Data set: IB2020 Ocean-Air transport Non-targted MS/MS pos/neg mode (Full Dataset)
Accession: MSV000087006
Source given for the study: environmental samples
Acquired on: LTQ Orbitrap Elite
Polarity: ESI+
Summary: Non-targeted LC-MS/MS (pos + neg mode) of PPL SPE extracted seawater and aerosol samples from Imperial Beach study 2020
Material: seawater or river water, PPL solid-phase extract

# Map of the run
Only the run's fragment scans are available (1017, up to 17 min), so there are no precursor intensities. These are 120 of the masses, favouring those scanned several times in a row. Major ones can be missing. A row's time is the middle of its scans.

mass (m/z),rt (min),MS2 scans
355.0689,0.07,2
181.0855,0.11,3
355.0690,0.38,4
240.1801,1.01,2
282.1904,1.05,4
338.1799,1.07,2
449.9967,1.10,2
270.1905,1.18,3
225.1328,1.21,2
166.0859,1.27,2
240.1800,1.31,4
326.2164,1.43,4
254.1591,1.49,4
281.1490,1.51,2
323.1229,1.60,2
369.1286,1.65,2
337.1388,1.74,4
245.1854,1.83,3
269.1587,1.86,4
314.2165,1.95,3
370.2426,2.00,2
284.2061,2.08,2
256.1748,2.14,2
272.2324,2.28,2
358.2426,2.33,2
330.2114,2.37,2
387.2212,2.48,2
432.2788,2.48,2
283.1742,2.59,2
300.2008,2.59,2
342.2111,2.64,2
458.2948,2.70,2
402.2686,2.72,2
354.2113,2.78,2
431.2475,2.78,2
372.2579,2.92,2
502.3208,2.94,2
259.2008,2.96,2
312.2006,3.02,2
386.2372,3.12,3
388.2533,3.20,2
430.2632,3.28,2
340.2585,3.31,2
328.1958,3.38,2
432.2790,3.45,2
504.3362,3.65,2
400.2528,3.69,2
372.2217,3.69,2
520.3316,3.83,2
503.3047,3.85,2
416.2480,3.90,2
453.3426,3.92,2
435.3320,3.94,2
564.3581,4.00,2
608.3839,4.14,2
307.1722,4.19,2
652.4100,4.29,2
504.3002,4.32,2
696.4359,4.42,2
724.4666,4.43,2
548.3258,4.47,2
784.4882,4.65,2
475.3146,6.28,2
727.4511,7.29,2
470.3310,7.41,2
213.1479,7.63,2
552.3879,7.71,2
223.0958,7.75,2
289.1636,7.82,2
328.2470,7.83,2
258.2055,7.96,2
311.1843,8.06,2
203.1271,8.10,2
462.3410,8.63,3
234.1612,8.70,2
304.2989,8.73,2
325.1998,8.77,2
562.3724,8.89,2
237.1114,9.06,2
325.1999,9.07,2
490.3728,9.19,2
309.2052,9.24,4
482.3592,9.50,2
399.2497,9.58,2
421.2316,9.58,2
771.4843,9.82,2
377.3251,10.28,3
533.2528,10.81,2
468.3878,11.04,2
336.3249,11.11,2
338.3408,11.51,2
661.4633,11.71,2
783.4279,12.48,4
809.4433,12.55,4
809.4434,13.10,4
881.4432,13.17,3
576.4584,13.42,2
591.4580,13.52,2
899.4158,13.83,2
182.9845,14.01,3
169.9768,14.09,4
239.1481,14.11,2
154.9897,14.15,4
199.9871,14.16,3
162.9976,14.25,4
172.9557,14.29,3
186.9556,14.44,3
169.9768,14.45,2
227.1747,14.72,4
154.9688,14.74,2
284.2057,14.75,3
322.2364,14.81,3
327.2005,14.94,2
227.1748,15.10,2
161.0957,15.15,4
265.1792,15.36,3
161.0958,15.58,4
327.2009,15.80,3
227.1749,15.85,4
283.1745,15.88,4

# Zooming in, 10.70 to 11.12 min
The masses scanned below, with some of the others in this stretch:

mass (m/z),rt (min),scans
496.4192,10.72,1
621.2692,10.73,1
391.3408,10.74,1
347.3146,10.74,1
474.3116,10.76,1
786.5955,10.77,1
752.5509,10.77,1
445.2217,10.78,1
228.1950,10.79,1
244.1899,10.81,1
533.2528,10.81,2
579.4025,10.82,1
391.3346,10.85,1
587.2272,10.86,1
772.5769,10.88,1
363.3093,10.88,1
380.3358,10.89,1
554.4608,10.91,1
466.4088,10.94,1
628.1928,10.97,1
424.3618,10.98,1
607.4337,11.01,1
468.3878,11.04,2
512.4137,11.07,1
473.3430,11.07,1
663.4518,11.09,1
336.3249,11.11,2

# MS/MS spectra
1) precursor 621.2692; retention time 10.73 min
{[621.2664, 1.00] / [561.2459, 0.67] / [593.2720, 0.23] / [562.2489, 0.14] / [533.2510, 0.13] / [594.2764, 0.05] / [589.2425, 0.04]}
Likely formula C36H36N4O6 ([M+H]+, ion C36H37N4O6+). Class: Tetrapyrroles and derivatives.
Peaks: 533.2510 C33H33N4O3+ (C3H4O3 lost); 561.2459 C34H33N4O4+ (C2H4O2 lost); 589.2425 C35H33N4O5+ (CH4O lost); 593.2720 C35H37N4O5+ (CO lost); 621.2664 C36H37N4O6+ precursor

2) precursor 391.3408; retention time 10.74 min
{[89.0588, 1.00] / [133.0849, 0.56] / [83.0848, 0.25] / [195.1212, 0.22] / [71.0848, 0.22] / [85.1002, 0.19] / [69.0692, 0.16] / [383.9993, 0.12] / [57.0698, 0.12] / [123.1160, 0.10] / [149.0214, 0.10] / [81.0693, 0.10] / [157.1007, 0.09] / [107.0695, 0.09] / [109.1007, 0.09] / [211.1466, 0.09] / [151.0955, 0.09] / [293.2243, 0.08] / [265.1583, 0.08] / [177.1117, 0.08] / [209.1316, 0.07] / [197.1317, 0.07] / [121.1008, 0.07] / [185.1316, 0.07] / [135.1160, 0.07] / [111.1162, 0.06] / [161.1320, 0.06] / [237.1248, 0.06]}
Formula candidates: C22H47O5+, score 0.69. The first would be C22H46O5 as [M+H]+. Under C22H47O5+: fragment formulas: 195.1212 C8H19O5+, 161.1320 C12H17+, 151.0955 C6H15O4+, 135.1160 C10H15+, 123.1160 C9H15+, 121.1008 C9H13+, 111.1162 C8H15+, 109.1007 C8H13+, 107.0695 C4H11O3+, 85.1002 C6H13+, 83.0848 C6H11+, 81.0693 C6H9+, 71.0848 C5H11+, 69.0692 C5H9+, 57.0698 C4H9+.

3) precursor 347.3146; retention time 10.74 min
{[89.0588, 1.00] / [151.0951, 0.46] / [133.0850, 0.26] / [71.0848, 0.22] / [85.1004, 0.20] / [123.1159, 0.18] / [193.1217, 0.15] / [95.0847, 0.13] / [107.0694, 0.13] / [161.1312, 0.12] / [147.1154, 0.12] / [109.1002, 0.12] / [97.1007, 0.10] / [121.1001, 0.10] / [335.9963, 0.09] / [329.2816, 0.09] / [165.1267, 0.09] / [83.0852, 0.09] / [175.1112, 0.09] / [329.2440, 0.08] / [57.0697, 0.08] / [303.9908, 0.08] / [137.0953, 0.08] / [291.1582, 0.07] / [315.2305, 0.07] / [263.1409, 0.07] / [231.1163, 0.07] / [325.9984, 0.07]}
[M+H]+ of C20H42O4; probably 2-[2-(2-tetradecoxyethoxy)ethoxy]ethanol, CCCCCCCCCCCCCCOCCOCCOCCO or a near isomer.
Peaks: 57.0697 C4H9+; 71.0848 C5H11+; 83.0852 C6H11+; 85.1004 C6H13+; 95.0847 C7H11+; 97.1007 C7H13+; 107.0694 C4H11O3+; 109.1002 C8H13+; 121.1001 C9H13+; 123.1159 C9H15+; 137.0953 C9H13O+; 147.1154 C11H15+; 151.0951 C6H15O4+; 161.1312 C12H17+; 165.1267 C11H17O+

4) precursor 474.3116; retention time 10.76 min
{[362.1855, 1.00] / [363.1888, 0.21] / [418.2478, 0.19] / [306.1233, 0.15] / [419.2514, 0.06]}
Tentative composition C28H45NO3P+.
Chance of each structure for C28H44NO3P [M+H]+: 0.13 CC(C)(C)c1ccc(OP(N)(=O)Oc2ccc(C(C)(C)C)cc2C(C)(C)C)c(C(C)(C)C)c1 (in silico); 0.87 none of these
Peaks: 306.1233 C16H21NO3P+; 362.1855 C20H29NO3P+; 418.2478 C24H37NO3P+ (C4H8 lost)

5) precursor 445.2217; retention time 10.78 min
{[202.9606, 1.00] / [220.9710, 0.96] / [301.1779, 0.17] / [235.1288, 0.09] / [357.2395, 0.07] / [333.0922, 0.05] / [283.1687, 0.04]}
[M+Na]+ of C20H38O7S, probably Docusate, CCCCC(CC)COC(=O)CC(C(=O)OCC(CC)CCCC)S(=O)(=O)O.
Chance of each structure for C20H38O7S [M+Na]+: 0.88 Docusate, CCCCC(CC)COC(=O)CC(C(=O)OCC(CC)CCCC)S(=O)(=O)O; 0.12 none of these
Peaks: 202.9606 C4H4NaO6S+; 220.9710 C4H6NaO7S+; 235.1288 C12H20NaO3+; 283.1687 C14H28NaO2S+

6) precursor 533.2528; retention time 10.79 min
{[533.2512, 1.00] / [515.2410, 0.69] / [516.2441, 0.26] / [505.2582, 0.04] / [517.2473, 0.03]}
Tentative composition C33H33N4O3+.
Peaks: 505.2582 C32H33N4O2+ (CO lost); 515.2410 C33H31N4O2+ (H2O lost); 533.2512 C33H33N4O3+ precursor

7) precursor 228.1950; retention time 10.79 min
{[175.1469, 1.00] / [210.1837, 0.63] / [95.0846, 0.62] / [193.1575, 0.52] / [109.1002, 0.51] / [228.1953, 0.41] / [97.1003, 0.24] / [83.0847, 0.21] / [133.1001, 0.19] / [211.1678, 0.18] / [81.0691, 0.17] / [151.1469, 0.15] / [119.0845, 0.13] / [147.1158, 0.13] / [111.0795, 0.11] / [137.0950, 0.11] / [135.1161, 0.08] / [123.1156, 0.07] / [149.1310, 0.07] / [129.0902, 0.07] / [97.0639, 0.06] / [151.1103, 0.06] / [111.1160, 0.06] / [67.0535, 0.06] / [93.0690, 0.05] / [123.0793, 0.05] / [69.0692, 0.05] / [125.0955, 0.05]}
The ion is C13H26NO2+. Class: Fatty Acyls.
Peaks: 67.0535 C5H7+; 69.0692 C5H9+; 81.0691 C6H9+; 83.0847 C6H11+; 93.0690 C7H9+; 95.0846 C7H11+; 97.0639 C6H9O+; 97.1003 C7H13+; 109.1002 C8H13+; 111.0795 C7H11O+; 111.1160 C8H15+; 119.0845 C9H11+; 123.0793 C8H11O+; 123.1156 C9H15+; 125.0955 C8H13O+; 129.0902 C7H13O2+ (C6H13N lost); 133.1001 C10H13+; 135.1161 C10H15+; 147.1158 C11H15+; 149.1310 C11H17+; 151.1103 C10H15O+; 151.1469 C11H19+ (C2H7NO2 lost); 175.1469 C13H19+ (2 H2O + NH3 lost); 193.1575 C13H21O+ (H2O + NH3 lost); 210.1837 C13H24NO+ (H2O lost); 211.1678 C13H23O2+ (NH3 lost); 228.1953 C13H26NO2+ precursor

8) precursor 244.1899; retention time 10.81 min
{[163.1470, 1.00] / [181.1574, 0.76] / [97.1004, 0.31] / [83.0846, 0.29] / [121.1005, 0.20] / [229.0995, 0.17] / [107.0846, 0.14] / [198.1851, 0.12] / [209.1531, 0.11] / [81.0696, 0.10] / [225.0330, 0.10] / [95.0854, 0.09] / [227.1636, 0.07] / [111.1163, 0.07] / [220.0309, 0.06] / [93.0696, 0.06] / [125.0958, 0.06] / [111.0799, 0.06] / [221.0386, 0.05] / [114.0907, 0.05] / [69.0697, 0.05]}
The ion is C13H26NO3+.
Peaks: 69.0697 C5H9+; 81.0696 C6H9+; 83.0846 C6H11+; 93.0696 C7H9+; 95.0854 C7H11+; 97.1004 C7H13+; 107.0846 C8H11+; 111.0799 C7H11O+; 111.1163 C8H15+; 114.0907 C6H12NO+; 121.1005 C9H13+; 125.0958 C8H13O+; 163.1470 C12H19+; 181.1574 C12H21O+ (CH5NO2 lost); 209.1531 C13H21O2+ (H2O + NH3 lost); 227.1636 C13H23O3+ (NH3 lost)

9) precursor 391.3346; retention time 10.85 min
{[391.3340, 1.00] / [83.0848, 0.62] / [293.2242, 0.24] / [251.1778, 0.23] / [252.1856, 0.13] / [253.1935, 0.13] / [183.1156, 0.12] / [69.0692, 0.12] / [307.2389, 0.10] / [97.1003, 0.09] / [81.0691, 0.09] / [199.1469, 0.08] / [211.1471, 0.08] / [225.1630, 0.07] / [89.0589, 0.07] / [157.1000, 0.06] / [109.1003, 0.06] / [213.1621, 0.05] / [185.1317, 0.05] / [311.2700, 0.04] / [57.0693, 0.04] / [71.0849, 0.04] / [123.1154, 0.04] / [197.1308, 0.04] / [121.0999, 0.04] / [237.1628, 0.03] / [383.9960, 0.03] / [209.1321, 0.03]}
The ion is C29H43+.
Chance of each structure for C29H46O2 [M+H-2H2O]+: 0.10 CCC(C=CC(C)C1CC=C2C3=C(CCC21C)C1(C)CCC(O)CC1(O)CC3)C(C)C; 0.90 none of these
Peaks: 57.0693 C4H9+; 69.0692 C5H9+; 71.0849 C5H11+; 81.0691 C6H9+; 83.0848 C6H11+; 97.1003 C7H13+; 109.1003 C8H13+; 121.0999 C9H13+; 123.1154 C9H15+; 157.1000 C12H13+; 183.1156 C14H15+; 185.1317 C14H17+; 197.1308 C15H17+; 199.1469 C15H19+; 211.1471 C16H19+; 213.1621 C16H21+; 225.1630 C17H21+; 237.1628 C18H21+; 251.1778 C19H23+; 252.1856 C19H24+•; 253.1935 C19H25+; 293.2242 C22H29+ (C7H14 lost); 307.2389 C23H31+ (C6H12 lost); 311.2700 C23H35+ (C6H8 lost); 391.3340 C29H43+ precursor

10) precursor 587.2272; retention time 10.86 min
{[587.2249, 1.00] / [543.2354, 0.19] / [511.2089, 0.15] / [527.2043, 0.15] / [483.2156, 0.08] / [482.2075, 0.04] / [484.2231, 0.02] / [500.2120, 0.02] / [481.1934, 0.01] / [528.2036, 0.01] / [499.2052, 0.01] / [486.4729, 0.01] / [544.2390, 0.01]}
Tentative composition C35H31N4O5+.
Chance of each structure for C35H30N4O5 [M+H]+: 0.44 C=CC1=C(C)c2cc3[nH]c(cc4nc(c5c6[nH]c(cc1n2)c(C)c6C(O)=C5C(=O)OC)C(C=CC(=O)O)=C4C)c(C)c3C=C; 0.03 C=CC1=C(C)c2cc3[nH]c(cc4nc(c5c6[nH]c(cc1n2)c(C)c6C(=O)C5C(=O)OC)C(C=CC1OO1)=C4C)c(C)c3C=C; 0.53 none of these
Peaks: 482.2075 C34H28NO2+; 483.2156 C32H27N4O+; 484.2231 C34H30NO2+; 511.2089 C33H27N4O2+ (C2H4O3 lost); 527.2043 C33H27N4O3+ (C2H4O2 lost); 543.2354 C34H31N4O3+ (CO2 lost); 587.2249 C35H31N4O5+ precursor

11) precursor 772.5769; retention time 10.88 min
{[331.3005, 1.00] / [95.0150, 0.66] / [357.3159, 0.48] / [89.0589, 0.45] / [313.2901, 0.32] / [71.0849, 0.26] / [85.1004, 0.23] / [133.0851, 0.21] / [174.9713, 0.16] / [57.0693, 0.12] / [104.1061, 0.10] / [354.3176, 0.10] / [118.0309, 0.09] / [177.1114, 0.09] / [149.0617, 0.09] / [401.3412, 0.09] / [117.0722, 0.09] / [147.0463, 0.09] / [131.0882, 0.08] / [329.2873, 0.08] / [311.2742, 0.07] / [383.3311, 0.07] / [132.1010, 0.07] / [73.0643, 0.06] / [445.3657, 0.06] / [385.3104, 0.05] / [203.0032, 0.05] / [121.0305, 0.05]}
By mass alone: 133.0851 C6H13O3+, 132.1010 C6H14NO2+, 104.1061 C5H14NO+, 89.0589 C4H9O2+, 85.1004 C6H13+, 73.0643 C4H9O+, 71.0849 C5H11+, 57.0693 C4H9+. Often a marker: 133.0851 (polyethylene glycol unit), 89.0589 (polyethylene glycol unit); isomers are possible.

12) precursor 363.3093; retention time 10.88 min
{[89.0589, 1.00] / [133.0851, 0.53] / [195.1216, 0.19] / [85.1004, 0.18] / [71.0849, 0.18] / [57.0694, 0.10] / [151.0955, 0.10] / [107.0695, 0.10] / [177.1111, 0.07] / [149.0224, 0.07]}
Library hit: 3,6,9,12-Tetraoxatetracosan-1-ol; C20H42O5; [M+H]+; CCCCCCCCCCCCOCCOCCOCCOCCO. The spectrum does not place double bonds or branches.
Peaks: 57.0694 C4H9+; 71.0849 C5H11+; 85.1004 C6H13+; 107.0695 C4H11O3+; 151.0955 C6H15O4+; 195.1216 C8H19O5+

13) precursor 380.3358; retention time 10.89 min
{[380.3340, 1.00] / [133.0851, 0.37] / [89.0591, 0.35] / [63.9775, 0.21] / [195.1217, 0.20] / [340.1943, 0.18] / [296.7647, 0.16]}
Appears at about the same time as scan 12, and the two masses fit one molecule, C20H42O5, as [M+H]+ there and [M+NH4]+ here. [M+NH4]+ of C20H42O5; probably 3,6,9,12-Tetraoxatetracosan-1-ol, CCCCCCCCCCCCOCCOCCOCCOCCO or a near isomer.
Peaks: 195.1217 C8H19O5+; 380.3340 C20H46NO5+ precursor

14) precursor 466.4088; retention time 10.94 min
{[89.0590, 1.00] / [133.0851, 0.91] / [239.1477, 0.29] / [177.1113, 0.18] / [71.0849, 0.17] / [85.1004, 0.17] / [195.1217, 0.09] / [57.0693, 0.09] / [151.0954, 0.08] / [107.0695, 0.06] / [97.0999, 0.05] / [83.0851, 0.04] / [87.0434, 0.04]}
Tentatively CCCCCCCCCCCCCCCOCCOCCOCCOCCOCCO or a related isomer (C25H52O6, [M+NH4]+).
Peaks: 57.0693 C4H9+; 71.0849 C5H11+; 83.0851 C6H11+; 85.1004 C6H13+; 87.0434 C4H7O2+; 97.0999 C7H13+; 107.0695 C4H11O3+; 151.0954 C6H15O4+; 195.1217 C8H19O5+; 239.1477 C10H23O6+

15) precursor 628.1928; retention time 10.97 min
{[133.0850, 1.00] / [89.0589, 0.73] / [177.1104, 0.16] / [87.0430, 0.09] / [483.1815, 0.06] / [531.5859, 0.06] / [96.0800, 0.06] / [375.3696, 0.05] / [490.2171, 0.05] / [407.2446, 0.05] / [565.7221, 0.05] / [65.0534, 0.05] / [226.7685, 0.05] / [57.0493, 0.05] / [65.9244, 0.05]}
By mass alone: 133.0850 C6H13O3+, 96.0800 C6H10N+, 89.0589 C4H9O2+, 87.0430 C4H7O2+. Often a marker: 133.0850 (polyethylene glycol unit), 89.0589 (polyethylene glycol unit); isomers are possible.

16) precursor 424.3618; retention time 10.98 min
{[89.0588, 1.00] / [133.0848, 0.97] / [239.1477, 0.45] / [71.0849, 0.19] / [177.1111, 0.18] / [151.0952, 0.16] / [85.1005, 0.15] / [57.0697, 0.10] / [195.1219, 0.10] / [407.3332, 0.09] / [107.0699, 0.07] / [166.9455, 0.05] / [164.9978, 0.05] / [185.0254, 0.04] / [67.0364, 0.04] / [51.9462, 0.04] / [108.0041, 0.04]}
[M+NH4]+ of C22H46O6; probably Laureth-5, CCCCCCCCCCCCOCCOCCOCCOCCOCCO or a near isomer.
Chance of each structure for C22H46O6 [M+NH4]+: 0.47 Laureth-5, CCCCCCCCCCCCOCCOCCOCCOCCOCCO; 0.17 CCCCCCCCCCC(C)OCCOCCOCCOCCOCCO; 0.09 CCCCCCCCCC(CC)OCCOCCOCCOCCOCCO; 0.04 CCCCCCCC(CCCC)OCCOCCOCCOCCOCCO; 0.23 none of these
Peaks: 57.0697 C4H9+; 71.0849 C5H11+; 85.1005 C6H13+; 107.0699 C4H11O3+; 151.0952 C6H15O4+; 195.1219 C8H19O5+; 239.1477 C10H23O6+; 407.3332 C22H47O6+ (NH3 lost)

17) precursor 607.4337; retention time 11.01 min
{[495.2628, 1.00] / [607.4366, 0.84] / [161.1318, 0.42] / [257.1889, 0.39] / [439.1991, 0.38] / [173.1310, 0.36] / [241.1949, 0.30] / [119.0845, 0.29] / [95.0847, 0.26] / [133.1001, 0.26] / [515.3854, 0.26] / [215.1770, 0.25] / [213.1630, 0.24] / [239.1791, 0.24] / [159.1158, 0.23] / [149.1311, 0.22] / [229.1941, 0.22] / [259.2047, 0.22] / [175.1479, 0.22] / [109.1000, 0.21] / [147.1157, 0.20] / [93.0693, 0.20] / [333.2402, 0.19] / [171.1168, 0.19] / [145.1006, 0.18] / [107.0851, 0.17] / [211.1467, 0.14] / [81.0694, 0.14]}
By mass alone: 173.1310 C13H17+, 161.1318 C12H17+, 159.1158 C12H15+, 149.1311 C11H17+, 147.1157 C11H15+, 145.1006 C11H13+, 133.1001 C10H13+, 119.0845 C9H11+, 109.1000 C8H13+, 107.0851 C8H11+, 95.0847 C7H11+, 93.0693 C7H9+, 81.0694 C6H9+.

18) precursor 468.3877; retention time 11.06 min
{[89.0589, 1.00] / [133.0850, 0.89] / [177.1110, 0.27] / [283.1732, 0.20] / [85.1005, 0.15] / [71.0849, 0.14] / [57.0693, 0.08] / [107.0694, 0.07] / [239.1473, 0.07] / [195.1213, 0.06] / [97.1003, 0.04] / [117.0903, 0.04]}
Likely formula C24H50O7 ([M+NH4]+, ion C24H54NO7+).
Chance of each structure for C24H50O7 [M+NH4]+: 0.38 Hexaethylene glycol monododecyl ether, CCCCCCCCCCCCOCCOCCOCCOCCOCCOCCO; 0.05 CCCCCCCCCCC(C)OCCOCCOCCOCCOCCOCCO (in silico); 0.57 none of these
Peaks: 57.0693 C4H9+; 71.0849 C5H11+; 85.1005 C6H13+; 97.1003 C7H13+; 107.0694 C4H11O3+; 117.0903 C6H13O2+; 195.1213 C8H19O5+; 239.1473 C10H23O6+; 283.1732 C12H27O7+

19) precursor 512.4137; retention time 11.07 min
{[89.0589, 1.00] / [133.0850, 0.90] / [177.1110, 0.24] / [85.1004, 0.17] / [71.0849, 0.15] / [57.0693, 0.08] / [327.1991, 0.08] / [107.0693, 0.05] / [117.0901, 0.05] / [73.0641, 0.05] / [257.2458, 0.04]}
Tentatively Dodecylheptaglycol, CCCCCCCCCCCCOCCOCCOCCOCCOCCOCCOCCO or a related isomer (C26H54O8, [M+NH4]+).
Peaks: 57.0693 C4H9+; 71.0849 C5H11+; 73.0641 C4H9O+; 85.1004 C6H13+; 89.0589 C4H9O2+; 107.0693 C4H11O3+; 117.0901 C6H13O2+; 133.0850 C6H13O3+; 177.1110 C8H17O4+; 257.2458 C16H33O2+; 327.1991 C14H31O8+

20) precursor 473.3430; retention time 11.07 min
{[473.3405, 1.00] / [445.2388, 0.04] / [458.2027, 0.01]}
Comes out with scan 18, and together they fit one molecule, C24H50O7, as [M+NH4]+ there and [M+Na]+ here. So this ion is probably C24H50NaO7+.

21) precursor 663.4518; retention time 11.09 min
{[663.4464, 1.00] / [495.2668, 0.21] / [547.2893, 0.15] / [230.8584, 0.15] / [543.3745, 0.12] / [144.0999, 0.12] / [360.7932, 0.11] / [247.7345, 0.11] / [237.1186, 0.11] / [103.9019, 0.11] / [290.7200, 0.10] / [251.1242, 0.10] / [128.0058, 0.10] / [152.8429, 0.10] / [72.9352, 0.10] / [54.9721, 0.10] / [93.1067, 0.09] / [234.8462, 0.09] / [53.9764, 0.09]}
The ion is C42H64O4P+. A better scan would help confirm this.

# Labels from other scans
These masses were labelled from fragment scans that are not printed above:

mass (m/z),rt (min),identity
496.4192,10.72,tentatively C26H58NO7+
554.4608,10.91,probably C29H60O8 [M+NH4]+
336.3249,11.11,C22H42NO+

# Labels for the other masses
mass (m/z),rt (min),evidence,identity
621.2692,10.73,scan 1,probably C36H36N4O6 [M+H]+
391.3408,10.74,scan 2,unassigned
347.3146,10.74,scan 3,"likely 2-[2-(2-tetradecoxyethoxy)ethoxy]ethanol or an isomer, C20H42O4 [M+H]+, usually a lab contaminant"
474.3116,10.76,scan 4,tentatively C28H45NO3P+
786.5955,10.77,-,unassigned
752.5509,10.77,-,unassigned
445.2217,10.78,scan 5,"likely Docusate, C20H38O7S [M+Na]+, usually a lab contaminant"
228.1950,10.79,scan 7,C13H26NO2+
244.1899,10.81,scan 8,C13H26NO3+
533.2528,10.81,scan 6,tentatively C33H33N4O3+
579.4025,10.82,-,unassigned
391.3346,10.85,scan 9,C29H43+
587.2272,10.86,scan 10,tentatively C35H31N4O5+
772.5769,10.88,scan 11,unassigned
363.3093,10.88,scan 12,"putatively 3,6,9,12-Tetraoxatetracosan-1-ol or an isomer, C20H42O5 [M+H]+, usually a lab contaminant"
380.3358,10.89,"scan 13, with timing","probably [M+NH4]+ of the molecule that gives 363.3093 (putatively 3,6,9,12-Tetraoxatetracosan-1-ol or an isomer), usually a lab contaminant"
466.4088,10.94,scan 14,"tentatively CCCCCCCCCCCCCCCOCCOCCOCCOCCOCCO or an isomer, C25H52O6 [M+NH4]+, usually a lab contaminant"
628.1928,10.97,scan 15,unassigned
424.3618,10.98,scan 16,"likely Laureth-5 or an isomer, C22H46O6 [M+NH4]+, usually a lab contaminant"
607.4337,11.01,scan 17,unassigned
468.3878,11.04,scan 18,"probably C24H50O7 [M+NH4]+, in a PEG-type series, so probably a contaminant"
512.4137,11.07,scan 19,"tentatively Dodecylheptaglycol or an isomer, C26H54O8 [M+NH4]+, usually a lab contaminant"
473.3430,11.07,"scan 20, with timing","probably [M+Na]+ of the molecule that gives 468.3878 (C24H50O7), in a PEG-type series, so probably a contaminant"
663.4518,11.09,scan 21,probably C42H64O4P+

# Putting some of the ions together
- At 10.88 min, 2 masses probably come from one molecule, putatively 3,6,9,12-Tetraoxatetracosan-1-ol or an isomer (C20H42O5), usually a lab contaminant: 363.3093 [M+H]+ and 380.3358 [M+NH4]+.
- At 11.04 min, 2 masses probably come from one molecule, C24H50O7, in a PEG-type series, so probably a contaminant: 468.3878 [M+NH4]+ and 473.3430 [M+Na]+.